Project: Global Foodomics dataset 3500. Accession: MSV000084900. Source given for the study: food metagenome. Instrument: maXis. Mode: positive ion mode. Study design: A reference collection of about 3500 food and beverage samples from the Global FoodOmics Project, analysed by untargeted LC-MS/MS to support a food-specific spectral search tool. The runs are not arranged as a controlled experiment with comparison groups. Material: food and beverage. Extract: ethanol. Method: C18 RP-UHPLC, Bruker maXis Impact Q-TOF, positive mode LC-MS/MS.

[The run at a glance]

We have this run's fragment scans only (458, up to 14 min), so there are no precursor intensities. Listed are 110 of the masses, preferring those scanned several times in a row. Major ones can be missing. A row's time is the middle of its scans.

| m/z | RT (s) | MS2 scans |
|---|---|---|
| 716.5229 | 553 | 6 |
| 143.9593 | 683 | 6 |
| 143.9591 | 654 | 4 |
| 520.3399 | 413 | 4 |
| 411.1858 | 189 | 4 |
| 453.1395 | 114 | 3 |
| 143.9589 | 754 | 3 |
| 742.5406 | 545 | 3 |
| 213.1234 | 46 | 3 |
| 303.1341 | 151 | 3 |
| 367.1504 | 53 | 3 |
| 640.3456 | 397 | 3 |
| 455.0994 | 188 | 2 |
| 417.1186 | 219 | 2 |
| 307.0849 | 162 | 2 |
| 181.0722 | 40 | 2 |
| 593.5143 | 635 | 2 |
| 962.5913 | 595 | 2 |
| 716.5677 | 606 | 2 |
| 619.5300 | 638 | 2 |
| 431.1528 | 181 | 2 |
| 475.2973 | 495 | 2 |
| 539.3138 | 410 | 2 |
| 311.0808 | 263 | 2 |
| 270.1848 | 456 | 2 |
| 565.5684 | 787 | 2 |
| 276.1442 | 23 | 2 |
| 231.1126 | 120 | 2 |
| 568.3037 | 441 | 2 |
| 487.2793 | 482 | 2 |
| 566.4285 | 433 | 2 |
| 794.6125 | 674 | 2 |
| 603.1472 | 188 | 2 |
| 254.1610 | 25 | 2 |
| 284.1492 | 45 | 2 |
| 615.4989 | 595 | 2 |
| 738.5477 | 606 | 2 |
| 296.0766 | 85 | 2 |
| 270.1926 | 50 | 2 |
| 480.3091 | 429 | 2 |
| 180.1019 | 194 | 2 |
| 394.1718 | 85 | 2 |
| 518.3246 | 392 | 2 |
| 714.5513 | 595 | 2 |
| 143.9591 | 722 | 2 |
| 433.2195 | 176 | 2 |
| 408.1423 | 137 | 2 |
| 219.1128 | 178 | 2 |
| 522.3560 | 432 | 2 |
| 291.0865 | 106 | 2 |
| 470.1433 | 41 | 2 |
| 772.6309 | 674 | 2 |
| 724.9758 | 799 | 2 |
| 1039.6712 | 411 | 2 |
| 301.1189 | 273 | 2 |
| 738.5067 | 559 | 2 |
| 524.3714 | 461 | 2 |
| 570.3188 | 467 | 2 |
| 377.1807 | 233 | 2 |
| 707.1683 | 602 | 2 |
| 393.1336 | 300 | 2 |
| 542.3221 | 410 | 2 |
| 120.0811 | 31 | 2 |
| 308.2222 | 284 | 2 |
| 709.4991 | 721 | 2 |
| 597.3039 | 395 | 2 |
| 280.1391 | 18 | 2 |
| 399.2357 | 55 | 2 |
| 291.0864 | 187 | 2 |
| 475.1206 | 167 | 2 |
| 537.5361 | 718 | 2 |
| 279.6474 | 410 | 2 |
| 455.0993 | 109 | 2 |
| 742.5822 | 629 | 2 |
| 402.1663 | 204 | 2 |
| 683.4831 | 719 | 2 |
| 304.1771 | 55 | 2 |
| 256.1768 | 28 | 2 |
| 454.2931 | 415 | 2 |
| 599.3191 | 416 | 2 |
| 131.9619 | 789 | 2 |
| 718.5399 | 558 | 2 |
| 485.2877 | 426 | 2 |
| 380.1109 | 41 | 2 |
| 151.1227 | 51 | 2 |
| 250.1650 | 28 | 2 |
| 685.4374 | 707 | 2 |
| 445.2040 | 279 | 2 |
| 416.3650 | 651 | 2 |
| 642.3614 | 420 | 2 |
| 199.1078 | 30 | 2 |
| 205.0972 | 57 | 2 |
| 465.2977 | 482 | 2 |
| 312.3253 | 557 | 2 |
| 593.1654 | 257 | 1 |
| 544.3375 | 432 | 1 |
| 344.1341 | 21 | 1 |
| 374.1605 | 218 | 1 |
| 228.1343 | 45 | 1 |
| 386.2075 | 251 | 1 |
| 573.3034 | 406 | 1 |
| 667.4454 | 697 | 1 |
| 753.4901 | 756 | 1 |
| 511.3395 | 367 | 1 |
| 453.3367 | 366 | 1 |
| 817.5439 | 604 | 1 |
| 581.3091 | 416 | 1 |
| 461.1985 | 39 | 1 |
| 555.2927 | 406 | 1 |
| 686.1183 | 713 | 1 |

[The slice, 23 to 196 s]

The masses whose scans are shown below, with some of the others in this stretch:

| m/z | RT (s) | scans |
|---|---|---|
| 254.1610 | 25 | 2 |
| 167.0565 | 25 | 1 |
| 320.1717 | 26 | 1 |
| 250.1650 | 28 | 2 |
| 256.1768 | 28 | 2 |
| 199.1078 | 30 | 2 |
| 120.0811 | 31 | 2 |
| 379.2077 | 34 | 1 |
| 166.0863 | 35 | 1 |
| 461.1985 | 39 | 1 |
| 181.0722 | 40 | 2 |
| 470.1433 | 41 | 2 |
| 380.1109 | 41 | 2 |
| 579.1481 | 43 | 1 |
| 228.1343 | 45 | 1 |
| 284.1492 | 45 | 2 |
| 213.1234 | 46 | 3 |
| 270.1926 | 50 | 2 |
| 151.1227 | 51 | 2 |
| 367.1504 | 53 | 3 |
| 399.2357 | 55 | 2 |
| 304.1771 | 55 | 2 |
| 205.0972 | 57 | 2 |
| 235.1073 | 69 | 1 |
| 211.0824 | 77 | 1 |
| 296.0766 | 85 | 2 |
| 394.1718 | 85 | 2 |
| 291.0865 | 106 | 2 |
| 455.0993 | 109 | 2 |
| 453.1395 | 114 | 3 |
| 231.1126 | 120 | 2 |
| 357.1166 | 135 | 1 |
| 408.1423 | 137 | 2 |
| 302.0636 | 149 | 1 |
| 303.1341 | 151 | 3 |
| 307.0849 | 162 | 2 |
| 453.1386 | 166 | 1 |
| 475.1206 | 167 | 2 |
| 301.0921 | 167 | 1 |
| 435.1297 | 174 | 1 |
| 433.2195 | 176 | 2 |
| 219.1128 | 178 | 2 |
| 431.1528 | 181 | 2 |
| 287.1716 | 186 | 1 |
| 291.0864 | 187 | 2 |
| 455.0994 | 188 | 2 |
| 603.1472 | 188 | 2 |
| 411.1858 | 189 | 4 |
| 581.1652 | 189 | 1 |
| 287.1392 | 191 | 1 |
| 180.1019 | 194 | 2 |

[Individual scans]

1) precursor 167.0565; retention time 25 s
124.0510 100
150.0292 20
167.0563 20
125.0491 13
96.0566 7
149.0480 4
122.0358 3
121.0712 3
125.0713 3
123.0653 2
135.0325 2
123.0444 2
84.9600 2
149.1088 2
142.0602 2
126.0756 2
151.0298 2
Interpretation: Likely formula C6H6N4O2 ([M+H]+, ion C6H7N4O2+). Estimated probability 0.93. Likely class: Imidazopyrimidines. A better scan would help confirm this.
Possible structures for C6H6N4O2 [M+H]+ (probability): 0.44 7-methylxanthine, Cn1cnc2nc(O)nc(O)c21; 0.06 3-Methylxanthine, Cn1c(=O)[nH]c(=O)c2[nH]cnc21; 0.03 9-Methylxanthine, Cn1cnc2c(=O)[nH]c(=O)[nH]c21; 0.47 other
Fragment ions: 96.0566 C4H6N3+ (loss of C2HNO2); 124.0510 C5H6N3O+ (loss of HNCO); 150.0292 C6H4N3O2+ (loss of NH3); 167.0563 C6H7N4O2+ precursor

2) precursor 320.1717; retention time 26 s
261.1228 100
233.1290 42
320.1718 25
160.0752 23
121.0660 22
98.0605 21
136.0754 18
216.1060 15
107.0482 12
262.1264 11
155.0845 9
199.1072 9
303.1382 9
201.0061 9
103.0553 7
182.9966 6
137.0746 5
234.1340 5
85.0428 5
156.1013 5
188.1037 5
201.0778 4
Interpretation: Tentatively N=C(N)NCCCC1NC(=O)C(Cc2ccc(O)cc2)NC1=O or a related isomer (C15H21N5O3, [M+H]+). Estimated probability 0.63.
Fragment ions: 98.0605 C5H8NO+; 136.0754 C8H10NO+; 156.1013 C8H14NO2+; 160.0752 C10H10NO+; 188.1037 C7H14N3O3+; 199.1072 C9H15N2O3+; 201.0778 C10H9N4O+; 233.1290 C13H17N2O2+ (loss of C2H5N3O); 261.1228 C14H17N2O3+ (loss of CH5N3); 320.1718 C15H22N5O3+ precursor

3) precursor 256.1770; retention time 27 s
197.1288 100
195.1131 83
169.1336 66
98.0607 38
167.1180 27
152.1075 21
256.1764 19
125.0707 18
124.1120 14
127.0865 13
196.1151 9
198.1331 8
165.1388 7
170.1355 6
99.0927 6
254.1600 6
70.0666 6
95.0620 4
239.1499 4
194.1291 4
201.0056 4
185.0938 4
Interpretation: Tentative composition C11H22N5O2+. Estimated probability 0.67. Likely class: Carboxylic acids and derivatives.
Possible structures for C11H21N5O2 [M+H]+ (probability): 0.16 CC(C)C1NC(=O)C(CCCNC(=N)N)NC1=O (in silico); 0.84 other
Fragment ions: 98.0607 C5H8NO+; 99.0927 C5H11N2+; 124.1120 C8H14N+; 125.0707 C6H9N2O+; 127.0865 C6H11N2O+; 152.1075 C9H14NO+; 165.1388 C10H17N2+ (loss of CH5N3O2); 167.1180 C9H15N2O+ (loss of C2H7N3O); 169.1336 C9H17N2O+ (loss of C2H5N3O); 194.1291 C10H16N3O+ (loss of CH6N2O); 195.1131 C10H15N2O2+ (loss of CH7N3); 197.1288 C10H17N2O2+ (loss of CH5N3); 239.1499 C11H19N4O2+ (loss of NH3); 256.1764 C11H22N5O2+ precursor

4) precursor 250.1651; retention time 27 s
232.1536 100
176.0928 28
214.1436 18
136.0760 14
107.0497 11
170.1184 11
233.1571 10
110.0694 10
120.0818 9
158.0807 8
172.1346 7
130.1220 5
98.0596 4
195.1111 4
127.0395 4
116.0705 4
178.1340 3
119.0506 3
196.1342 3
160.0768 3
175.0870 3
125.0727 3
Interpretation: Likely formula C11H23NO5 ([M+H]+, ion C11H24NO5+). Estimated probability 0.95. Likely class: Organooxygen compounds.
Possible structures for C11H23NO5 [M+H]+ (probability): 0.17 3,4,5,6-tetrahydroxy-2-(pentylamino)hexanal, CCCCCNC(C=O)C(O)C(O)C(O)CO; 0.06 CC(C)CCNC(C=O)C(O)C(O)C(O)CO (in silico); 0.04 CC(C)CCNCC1OC(O)(CO)C(O)C1O; 0.73 other
Fragment ions: 98.0596 C5H8NO+; 107.0497 C7H7O+; 120.0818 C8H10N+; 130.1220 C7H16NO+; 136.0760 C8H10NO+; 170.1184 C9H16NO2+; 214.1436 C11H20NO3+ (loss of 2 H2O); 232.1536 C11H22NO4+ (loss of H2O)

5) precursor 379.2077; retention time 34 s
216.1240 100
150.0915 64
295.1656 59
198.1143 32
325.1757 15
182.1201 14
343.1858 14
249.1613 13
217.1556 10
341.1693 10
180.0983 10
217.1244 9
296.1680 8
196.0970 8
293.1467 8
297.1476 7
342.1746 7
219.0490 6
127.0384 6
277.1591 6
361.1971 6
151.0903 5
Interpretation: Likely formula C16H30N2O8 ([M+H]+, ion C16H31N2O8+). Estimated probability 0.97. Likely class: Carboxylic acids and derivatives.
Possible structures for C16H30N2O8 [M+H]+ (probability): 0.10 CC(C)C(NC(=O)C(NCC(=O)C(O)C(O)C(O)CO)C(C)C)C(=O)O (in silico); 0.04 CC(C)C(NC(=O)C(NCC1(O)OCC(O)C(O)C1O)C(C)C)C(=O)O (in silico); 0.86 other
Fragment ions: 127.0384 C6H7O3+; 150.0915 C9H12NO+; 196.0970 C10H14NO3+; 198.1143 C13H14N2+•; 216.1240 C10H18NO4+; 217.1556 C10H21N2O3+; 295.1656 C15H23N2O4+; 325.1757 C16H25N2O5+ (loss of 3 H2O); 343.1858 C16H27N2O6+ (loss of 2 H2O); 361.1971 C16H29N2O7+ (loss of H2O)

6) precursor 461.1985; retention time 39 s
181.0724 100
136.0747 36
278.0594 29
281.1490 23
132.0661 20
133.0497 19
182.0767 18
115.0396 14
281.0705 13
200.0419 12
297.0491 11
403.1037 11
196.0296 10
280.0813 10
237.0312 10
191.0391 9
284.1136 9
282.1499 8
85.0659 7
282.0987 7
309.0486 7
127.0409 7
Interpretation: Fragments with one fitting formula: 133.0497 C5H9O4+. No confident formula. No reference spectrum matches.

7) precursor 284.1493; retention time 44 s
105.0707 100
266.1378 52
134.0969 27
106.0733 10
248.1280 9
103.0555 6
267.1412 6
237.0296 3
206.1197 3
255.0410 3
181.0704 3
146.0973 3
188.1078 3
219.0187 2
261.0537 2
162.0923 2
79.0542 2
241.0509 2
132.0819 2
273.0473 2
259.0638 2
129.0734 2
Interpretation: Likely formula C14H21NO5 ([M+H]+, ion C14H22NO5+). Estimated probability 0.97.
Fragment ions: 105.0707 C8H9+; 134.0969 C9H12N+; 248.1280 C14H18NO3+ (loss of 2 H2O); 266.1378 C14H20NO4+ (loss of H2O)

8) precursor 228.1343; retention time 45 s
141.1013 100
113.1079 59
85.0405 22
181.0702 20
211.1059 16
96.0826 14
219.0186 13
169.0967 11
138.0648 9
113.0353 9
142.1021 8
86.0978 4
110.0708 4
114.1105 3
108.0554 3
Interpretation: The ion is C10H18N3O3+. Another ion of the same compound would help confirm this. Estimated probability 0.94.
Fragment ions: 85.0405 C3H5N2O+; 110.0708 C5H8N3+; 113.0353 C4H5N2O2+; 113.1079 C6H13N2+; 141.1013 C7H13N2O+ (loss of C3H5NO2); 169.0967 C8H13N2O2+ (loss of C2H5NO)

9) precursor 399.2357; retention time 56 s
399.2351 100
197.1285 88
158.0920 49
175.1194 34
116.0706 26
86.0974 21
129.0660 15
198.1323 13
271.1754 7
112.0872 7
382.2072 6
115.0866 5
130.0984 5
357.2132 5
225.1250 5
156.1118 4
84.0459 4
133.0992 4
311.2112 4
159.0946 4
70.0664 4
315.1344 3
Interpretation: Likely formula C17H30N6O5 ([M+H]+, ion C17H31N6O5+). Estimated probability 0.97. Likely class: Polypeptides.
Possible structures for C17H30N6O5 [M+H]+ (probability): 0.45 CC(C)CC(NC(=O)C1CCC(=O)N1)C(=O)NC(CCCN=C(N)N)C(=O)O; 0.12 Pyroglutamylisoleucylarginine, CCC(C)C(NC(=O)C1CCC(=O)N1)C(=O)NC(CCCN=C(N)N)C(=O)O; 0.43 other
Fragment ions: 86.0974 C5H12N+; 112.0872 C5H10N3+; 115.0866 C5H11N2O+; 116.0706 C5H10NO2+; 129.0660 C5H9N2O2+; 130.0984 C5H12N3O+; 158.0920 C6H12N3O2+; 175.1194 C6H15N4O2+; 197.1285 C10H17N2O2+; 357.2132 C16H29N4O5+ (loss of CH2N2); 399.2351 C17H31N6O5+ precursor

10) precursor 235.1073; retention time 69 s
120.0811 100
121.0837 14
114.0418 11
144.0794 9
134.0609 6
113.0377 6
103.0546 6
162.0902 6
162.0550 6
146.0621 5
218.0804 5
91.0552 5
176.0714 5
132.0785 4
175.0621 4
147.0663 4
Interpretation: Likely formula C12H14N2O3 ([M+H]+, ion C12H15N2O3+). Estimated probability 0.96. Likely class: Carboxylic acids and derivatives.
Possible structures for C12H14N2O3 [M+H]+ (probability): 0.43 CYCLO(-PHE-SER), O=C1NC(Cc2ccccc2)C(=O)NC1CO; 0.06 6-benzyl-3-hydroxy-3-methylpiperazine-2,5-dione, CC1(O)NC(=O)C(Cc2ccccc2)NC1=O; 0.03 NC(CO)C1=NC(Cc2ccccc2)C(=O)O1 (in silico); 0.48 other
Fragment ions: 91.0552 C7H7+; 103.0546 C8H7+; 113.0377 C9H5+; 120.0811 C8H10N+; 134.0609 C8H8NO+; 162.0550 C9H8NO2+ (loss of C3H7NO); 176.0714 C10H10NO2+ (loss of C2H5NO); 218.0804 C12H12NO3+ (loss of NH3)

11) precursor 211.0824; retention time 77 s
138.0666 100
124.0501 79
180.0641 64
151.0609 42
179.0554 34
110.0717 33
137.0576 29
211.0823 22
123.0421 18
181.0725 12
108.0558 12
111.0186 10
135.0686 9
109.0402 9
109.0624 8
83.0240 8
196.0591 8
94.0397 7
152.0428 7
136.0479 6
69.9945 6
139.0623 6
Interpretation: Likely formula C8H10N4O3 ([M+H]+, ion C8H11N4O3+). Estimated probability 0.97. Likely class: Imidazopyrimidines.
Possible structures for C8H10N4O3 [M+H]+ (probability): 0.17 COn1c(=O)c2c(ncn2C)n(C)c1=O (in silico); 0.04 1-methoxy-3,8-dimethyl-7H-purine-2,6-dione, COn1c(=O)c2[nH]c(C)nc2n(C)c1=O; 0.04 6-methoxy-1,4-dimethylpyrazolo[4,5-d]pyrimidine-5,7-dione, COn1c(=O)c2c(cnn2C)n(C)c1=O; 0.03 6-methoxy-2,4-dimethylpyrazolo[4,3-d]pyrimidine-5,7-dione, COn1c(=O)c2nn(C)cc2n(C)c1=O; 0.72 other
Fragment ions: 83.0240 C3H3N2O+; 94.0397 C4H4N3+; 108.0558 C5H6N3+; 109.0402 C5H5N2O+; 110.0717 C5H8N3+; 111.0186 C4H3N2O2+; 123.0421 C5H5N3O+•; 124.0501 C5H6N3O+ (loss of C3H5NO2); 137.0576 C6H7N3O+•; 138.0666 C6H8N3O+ (loss of C2H3NO2); 151.0609 C6H7N4O+ (loss of C2H4O2); 180.0641 C7H8N4O2+•; 181.0725 C7H9N4O2+ (loss of CH2O); 211.0823 C8H11N4O3+ precursor

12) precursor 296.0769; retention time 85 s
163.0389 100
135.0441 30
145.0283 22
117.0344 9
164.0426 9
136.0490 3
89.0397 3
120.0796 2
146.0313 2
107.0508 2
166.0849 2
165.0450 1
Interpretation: The ion is C13H14NO7+. Estimated probability 1.00. Likely class: Carboxylic acids and derivatives.
Fragment ions: 117.0344 C8H5O+; 135.0441 C8H7O2+; 145.0283 C9H5O2+; 163.0389 C9H7O3+

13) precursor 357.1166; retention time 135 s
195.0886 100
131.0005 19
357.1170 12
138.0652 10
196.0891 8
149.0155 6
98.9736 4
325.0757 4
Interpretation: Tentative composition C14H22NaO9+. A better scan would help confirm this. Some main peaks are unassigned, so the spectrum may be mixed.

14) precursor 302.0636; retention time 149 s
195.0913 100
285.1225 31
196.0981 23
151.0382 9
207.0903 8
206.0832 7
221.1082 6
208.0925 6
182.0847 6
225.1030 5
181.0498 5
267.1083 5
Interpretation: The ion is C13H13NNaO6+. Another ion of the same compound would help confirm this. Some main peaks are unassigned, so the spectrum may be mixed.

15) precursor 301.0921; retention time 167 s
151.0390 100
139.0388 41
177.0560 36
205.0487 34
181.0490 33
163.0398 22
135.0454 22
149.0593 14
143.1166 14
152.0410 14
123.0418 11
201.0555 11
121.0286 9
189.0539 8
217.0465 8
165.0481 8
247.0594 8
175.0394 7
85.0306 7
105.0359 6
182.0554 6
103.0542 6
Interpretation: The ion is C13H17O8+. Estimated probability 1.00.
Fragment ions: 103.0542 C8H7+; 121.0286 C7H5O2+; 139.0388 C7H7O3+; 149.0593 C9H9O2+; 151.0390 C8H7O3+; 163.0398 C9H7O3+; 175.0394 C10H7O3+; 181.0490 C9H9O4+; 189.0539 C11H9O3+; 201.0555 C12H9O3+; 205.0487 C11H9O4+; 247.0594 C13H11O5+ (loss of 3 H2O)

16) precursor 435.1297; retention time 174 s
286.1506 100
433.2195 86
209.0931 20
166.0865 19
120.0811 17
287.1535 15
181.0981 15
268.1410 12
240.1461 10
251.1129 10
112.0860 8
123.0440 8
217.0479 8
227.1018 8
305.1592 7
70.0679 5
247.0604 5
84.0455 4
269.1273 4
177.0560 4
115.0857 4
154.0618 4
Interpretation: Fragments with one fitting formula: 166.0865 C9H12NO2+, 123.0440 C7H7O2+, 120.0811 C8H10N+. No confident formula. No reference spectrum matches.

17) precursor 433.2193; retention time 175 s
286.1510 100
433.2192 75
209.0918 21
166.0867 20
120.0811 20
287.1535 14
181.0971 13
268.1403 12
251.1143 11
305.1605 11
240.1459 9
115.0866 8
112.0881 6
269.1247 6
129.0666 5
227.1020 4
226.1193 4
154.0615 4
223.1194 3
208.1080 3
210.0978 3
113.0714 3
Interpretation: Likely formula C20H28N6O5 ([M+H]+, ion C20H29N6O5+). Estimated probability 0.97. Likely class: Polypeptides.
Possible structures (probability): 0.14 N=C(N)NCCCC(NC(=O)C1CCC(=O)N1)C(=O)NC(Cc1ccccc1)C(=O)O as [M+H]+ (in silico); 0.04 Glu-Arg-Phe, NC(N)=NCCCC(NC(=O)C(N)CCC(=O)O)C(=O)NC(Cc1ccccc1)C(=O)O as [M+H-H2O]+; 0.82 other
Fragment ions: 115.0866 C5H11N2O+; 120.0811 C8H10N+; 129.0666 C5H9N2O2+; 166.0867 C9H12NO2+; 181.0971 C9H13N2O2+; 209.0918 C10H13N2O3+; 226.1193 C10H16N3O3+; 227.1020 C10H15N2O4+; 240.1459 C10H18N5O2+; 251.1143 C11H15N4O3+; 268.1403 C11H18N5O3+; 269.1247 C11H17N4O4+; 286.1510 C11H20N5O4+; 305.1605 C15H21N4O3+; 433.2192 C20H29N6O5+ precursor

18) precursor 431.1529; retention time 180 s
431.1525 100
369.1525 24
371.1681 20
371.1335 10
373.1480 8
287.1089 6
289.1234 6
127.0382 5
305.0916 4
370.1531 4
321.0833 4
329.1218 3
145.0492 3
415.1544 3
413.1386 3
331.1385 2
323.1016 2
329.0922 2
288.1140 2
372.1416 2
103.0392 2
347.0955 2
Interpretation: Likely formula C17H28O11 ([M+Na]+, ion C17H28NaO11+). Estimated probability 0.96. Likely class: Saccharolipids.
Fragment ions: 103.0392 C4H7O3+; 127.0382 C6H7O3+; 145.0492 C6H9O4+; 329.1218 C13H22NaO8+; 331.1385 C15H23O8+; 347.0955 C12H20NaO10+ (loss of C5H8O); 369.1525 C16H26NaO8+ (loss of CH2O3); 371.1335 C17H23O9+; 373.1480 C15H26NaO9+ (loss of C2H2O2); 431.1525 C17H28NaO11+ precursor

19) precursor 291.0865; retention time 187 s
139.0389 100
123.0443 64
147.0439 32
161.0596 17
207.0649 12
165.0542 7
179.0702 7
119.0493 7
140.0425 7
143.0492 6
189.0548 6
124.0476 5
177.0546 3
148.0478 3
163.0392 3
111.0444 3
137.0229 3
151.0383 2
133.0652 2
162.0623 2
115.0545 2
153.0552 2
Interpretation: Putatively epicatechin (C15H14O6, [M+H]+): c1cc(O)c(O)cc1C1Oc2cc(O)cc(O)c2CC1O The spectrum does not separate it from 3`,4,4`,5,7-Pentahydroxyflavan (Oc1cc(O)c2c(c1)OC(c1ccc(O)c(O)c1)CC2O). Compound class: Phenylpropanoids and polyketides / Flavonoids.
Fragment ions: 111.0444 C6H7O2+; 115.0545 C9H7+; 119.0493 C8H7O+; 123.0443 C7H7O2+; 133.0652 C9H9O+; 137.0229 C7H5O3+; 139.0389 C7H7O3+; 143.0492 C10H7O+; 147.0439 C9H7O2+; 151.0383 C8H7O3+; 153.0552 C8H9O3+; 161.0596 C10H9O2+; 163.0392 C9H7O3+; 165.0542 C9H9O3+; 177.0546 C10H9O3+; 179.0702 C10H11O3+; 189.0548 C11H9O3+; 207.0649 C11H11O4+ (loss of C4H4O2)

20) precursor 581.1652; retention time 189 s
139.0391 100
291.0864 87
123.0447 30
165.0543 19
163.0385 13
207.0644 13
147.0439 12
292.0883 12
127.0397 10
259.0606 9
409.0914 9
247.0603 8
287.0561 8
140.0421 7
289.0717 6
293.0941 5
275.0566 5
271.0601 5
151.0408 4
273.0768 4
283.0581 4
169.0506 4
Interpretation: Comes out with scan 19, and together they fit one molecule, C15H14O6, as [M+H]+ there and [2M+H]+ here. That would make the ion C30H29O12+.
Fragment ions: 123.0447 C7H7O2+; 127.0397 C6H7O3+; 139.0391 C7H7O3+; 147.0439 C9H7O2+; 163.0385 C9H7O3+; 165.0543 C9H9O3+; 207.0644 C11H11O4+; 247.0603 C13H11O5+; 259.0606 C14H11O5+; 271.0601 C15H11O5+; 273.0768 C15H13O5+; 287.0561 C15H11O6+; 289.0717 C15H13O6+; 291.0864 C15H15O6+; 409.0914 C22H17O8+

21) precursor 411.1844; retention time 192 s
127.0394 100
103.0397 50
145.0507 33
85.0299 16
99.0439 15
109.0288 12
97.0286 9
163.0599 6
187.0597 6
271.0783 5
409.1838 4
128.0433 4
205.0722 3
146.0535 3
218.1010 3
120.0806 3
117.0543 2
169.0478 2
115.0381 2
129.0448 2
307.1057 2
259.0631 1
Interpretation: Likely formula C17H30O11 ([M+H]+, ion C17H31O11+). Estimated probability 0.97. Likely class: Saccharolipids.
Possible structures for C17H30O11 [M+H]+ (probability): 0.13 CC(O)CC(C)OC1OC(COC(=O)CC(C)(O)CC(=O)O)C(O)C(O)C1O (in silico); 0.87 other
Fragment ions: 97.0286 C5H5O2+; 99.0439 C5H7O2+; 103.0397 C4H7O3+; 109.0288 C6H5O2+; 127.0394 C6H7O3+; 163.0599 C6H11O5+; 187.0597 C8H11O5+

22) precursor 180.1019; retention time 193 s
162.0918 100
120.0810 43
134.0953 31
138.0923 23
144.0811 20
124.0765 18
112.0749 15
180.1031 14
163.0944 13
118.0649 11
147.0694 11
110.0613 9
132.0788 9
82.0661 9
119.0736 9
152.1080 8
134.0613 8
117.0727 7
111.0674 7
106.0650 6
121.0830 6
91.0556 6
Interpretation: [M+H]+ of C10H13NO2: fusaric acid, CCCCc1ccc(C(=O)O)nc1. Estimated probability 0.91. Likely class: Pyridines and derivatives. A better scan would help confirm this.
Possible structures for C10H13NO2 [M+H]+ (probability): 0.91 fusaric acid, CCCCc1ccc(C(=O)O)nc1; 0.09 other
Fragment ions: 82.0661 C5H8N+ (loss of C5H6O2); 106.0650 C7H8N+ (loss of C3H6O2); 112.0749 C6H10NO+ (loss of C4H4O); 118.0649 C8H8N+ (loss of C2H6O2); 120.0810 C8H10N+ (loss of C2H4O2); 124.0765 C7H10NO+ (loss of C3H4O); 138.0923 C8H12NO+ (loss of C2H2O); 144.0811 C10H10N+ (loss of 2 H2O); 152.1080 C9H14NO+ (loss of CO); 162.0918 C10H12NO+ (loss of H2O); 180.1031 C10H14NO2+ precursor

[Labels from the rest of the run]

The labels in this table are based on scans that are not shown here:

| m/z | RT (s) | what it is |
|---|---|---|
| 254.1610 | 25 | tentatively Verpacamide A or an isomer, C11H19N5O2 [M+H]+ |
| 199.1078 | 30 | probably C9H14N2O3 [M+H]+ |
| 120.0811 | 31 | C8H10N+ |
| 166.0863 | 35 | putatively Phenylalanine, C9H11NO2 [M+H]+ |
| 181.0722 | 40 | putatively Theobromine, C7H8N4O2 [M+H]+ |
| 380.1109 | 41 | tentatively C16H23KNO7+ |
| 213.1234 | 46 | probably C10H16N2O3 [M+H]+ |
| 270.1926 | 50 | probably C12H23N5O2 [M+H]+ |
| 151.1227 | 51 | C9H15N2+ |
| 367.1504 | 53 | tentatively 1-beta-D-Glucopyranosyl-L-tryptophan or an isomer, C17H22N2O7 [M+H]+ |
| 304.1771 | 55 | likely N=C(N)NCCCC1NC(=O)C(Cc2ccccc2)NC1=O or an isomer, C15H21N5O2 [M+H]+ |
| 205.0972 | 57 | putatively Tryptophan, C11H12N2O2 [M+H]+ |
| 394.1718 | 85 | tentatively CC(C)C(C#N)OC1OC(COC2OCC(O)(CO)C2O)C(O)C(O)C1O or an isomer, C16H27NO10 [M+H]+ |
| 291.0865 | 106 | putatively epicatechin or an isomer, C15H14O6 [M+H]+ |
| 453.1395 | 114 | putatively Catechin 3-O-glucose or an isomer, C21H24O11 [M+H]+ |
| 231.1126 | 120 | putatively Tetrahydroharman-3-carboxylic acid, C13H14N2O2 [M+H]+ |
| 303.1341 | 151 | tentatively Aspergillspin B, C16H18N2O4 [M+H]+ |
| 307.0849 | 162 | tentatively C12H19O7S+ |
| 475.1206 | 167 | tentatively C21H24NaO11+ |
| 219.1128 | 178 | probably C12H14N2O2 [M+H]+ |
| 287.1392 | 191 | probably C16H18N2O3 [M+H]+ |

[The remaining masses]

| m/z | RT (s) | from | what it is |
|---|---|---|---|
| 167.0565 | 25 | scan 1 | probably C6H6N4O2 [M+H]+ |
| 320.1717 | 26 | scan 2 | tentatively N=C(N)NCCCC1NC(=O)C(Cc2ccc(O)cc2)NC1=O or an isomer, C15H21N5O3 [M+H]+ |
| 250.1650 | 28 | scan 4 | probably C11H23NO5 [M+H]+ |
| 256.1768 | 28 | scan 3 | tentatively C11H22N5O2+ |
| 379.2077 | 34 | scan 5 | probably C16H30N2O8 [M+H]+ |
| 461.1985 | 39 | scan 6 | unlabelled |
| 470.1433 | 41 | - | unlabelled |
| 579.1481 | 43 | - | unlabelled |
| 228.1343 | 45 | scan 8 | probably C10H18N3O3+ |
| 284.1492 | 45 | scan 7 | probably C14H21NO5 [M+H]+ |
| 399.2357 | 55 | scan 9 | probably C17H30N6O5 [M+H]+ |
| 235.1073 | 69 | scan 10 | probably C12H14N2O3 [M+H]+ |
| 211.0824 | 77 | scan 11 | probably C8H10N4O3 [M+H]+ |
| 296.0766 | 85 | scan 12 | C13H14NO7+ |
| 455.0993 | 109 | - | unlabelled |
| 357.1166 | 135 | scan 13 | tentatively C14H22NaO9+ (the spectrum may be mixed) |
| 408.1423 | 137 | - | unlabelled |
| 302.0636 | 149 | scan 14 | probably C13H13NNaO6+ (the spectrum may be mixed) |
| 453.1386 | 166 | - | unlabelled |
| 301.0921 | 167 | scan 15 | C13H17O8+ |
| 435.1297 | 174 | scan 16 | unlabelled |
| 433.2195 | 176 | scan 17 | probably C20H28N6O5 [M+H]+ |
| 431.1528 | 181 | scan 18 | probably C17H28O11 [M+Na]+ |
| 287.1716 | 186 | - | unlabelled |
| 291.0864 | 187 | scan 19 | putatively epicatechin or an isomer, C15H14O6 [M+H]+ |
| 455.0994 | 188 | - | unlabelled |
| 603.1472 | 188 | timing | probably [2M+Na]+ of the molecule that gives 291.0864 (putatively epicatechin or an isomer) |
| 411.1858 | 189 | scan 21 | probably C17H30O11 [M+H]+ |
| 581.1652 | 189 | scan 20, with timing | probably [2M+H]+ of the molecule that gives 291.0864 (putatively epicatechin or an isomer) |
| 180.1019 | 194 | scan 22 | likely fusaric acid, C10H13NO2 [M+H]+ |

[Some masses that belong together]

- At 187 s, 3 masses probably come from one molecule, putatively epicatechin or an isomer (C15H14O6): 291.0864 [M+H]+, 581.1652 [2M+H]+ and 603.1472 [2M+Na]+.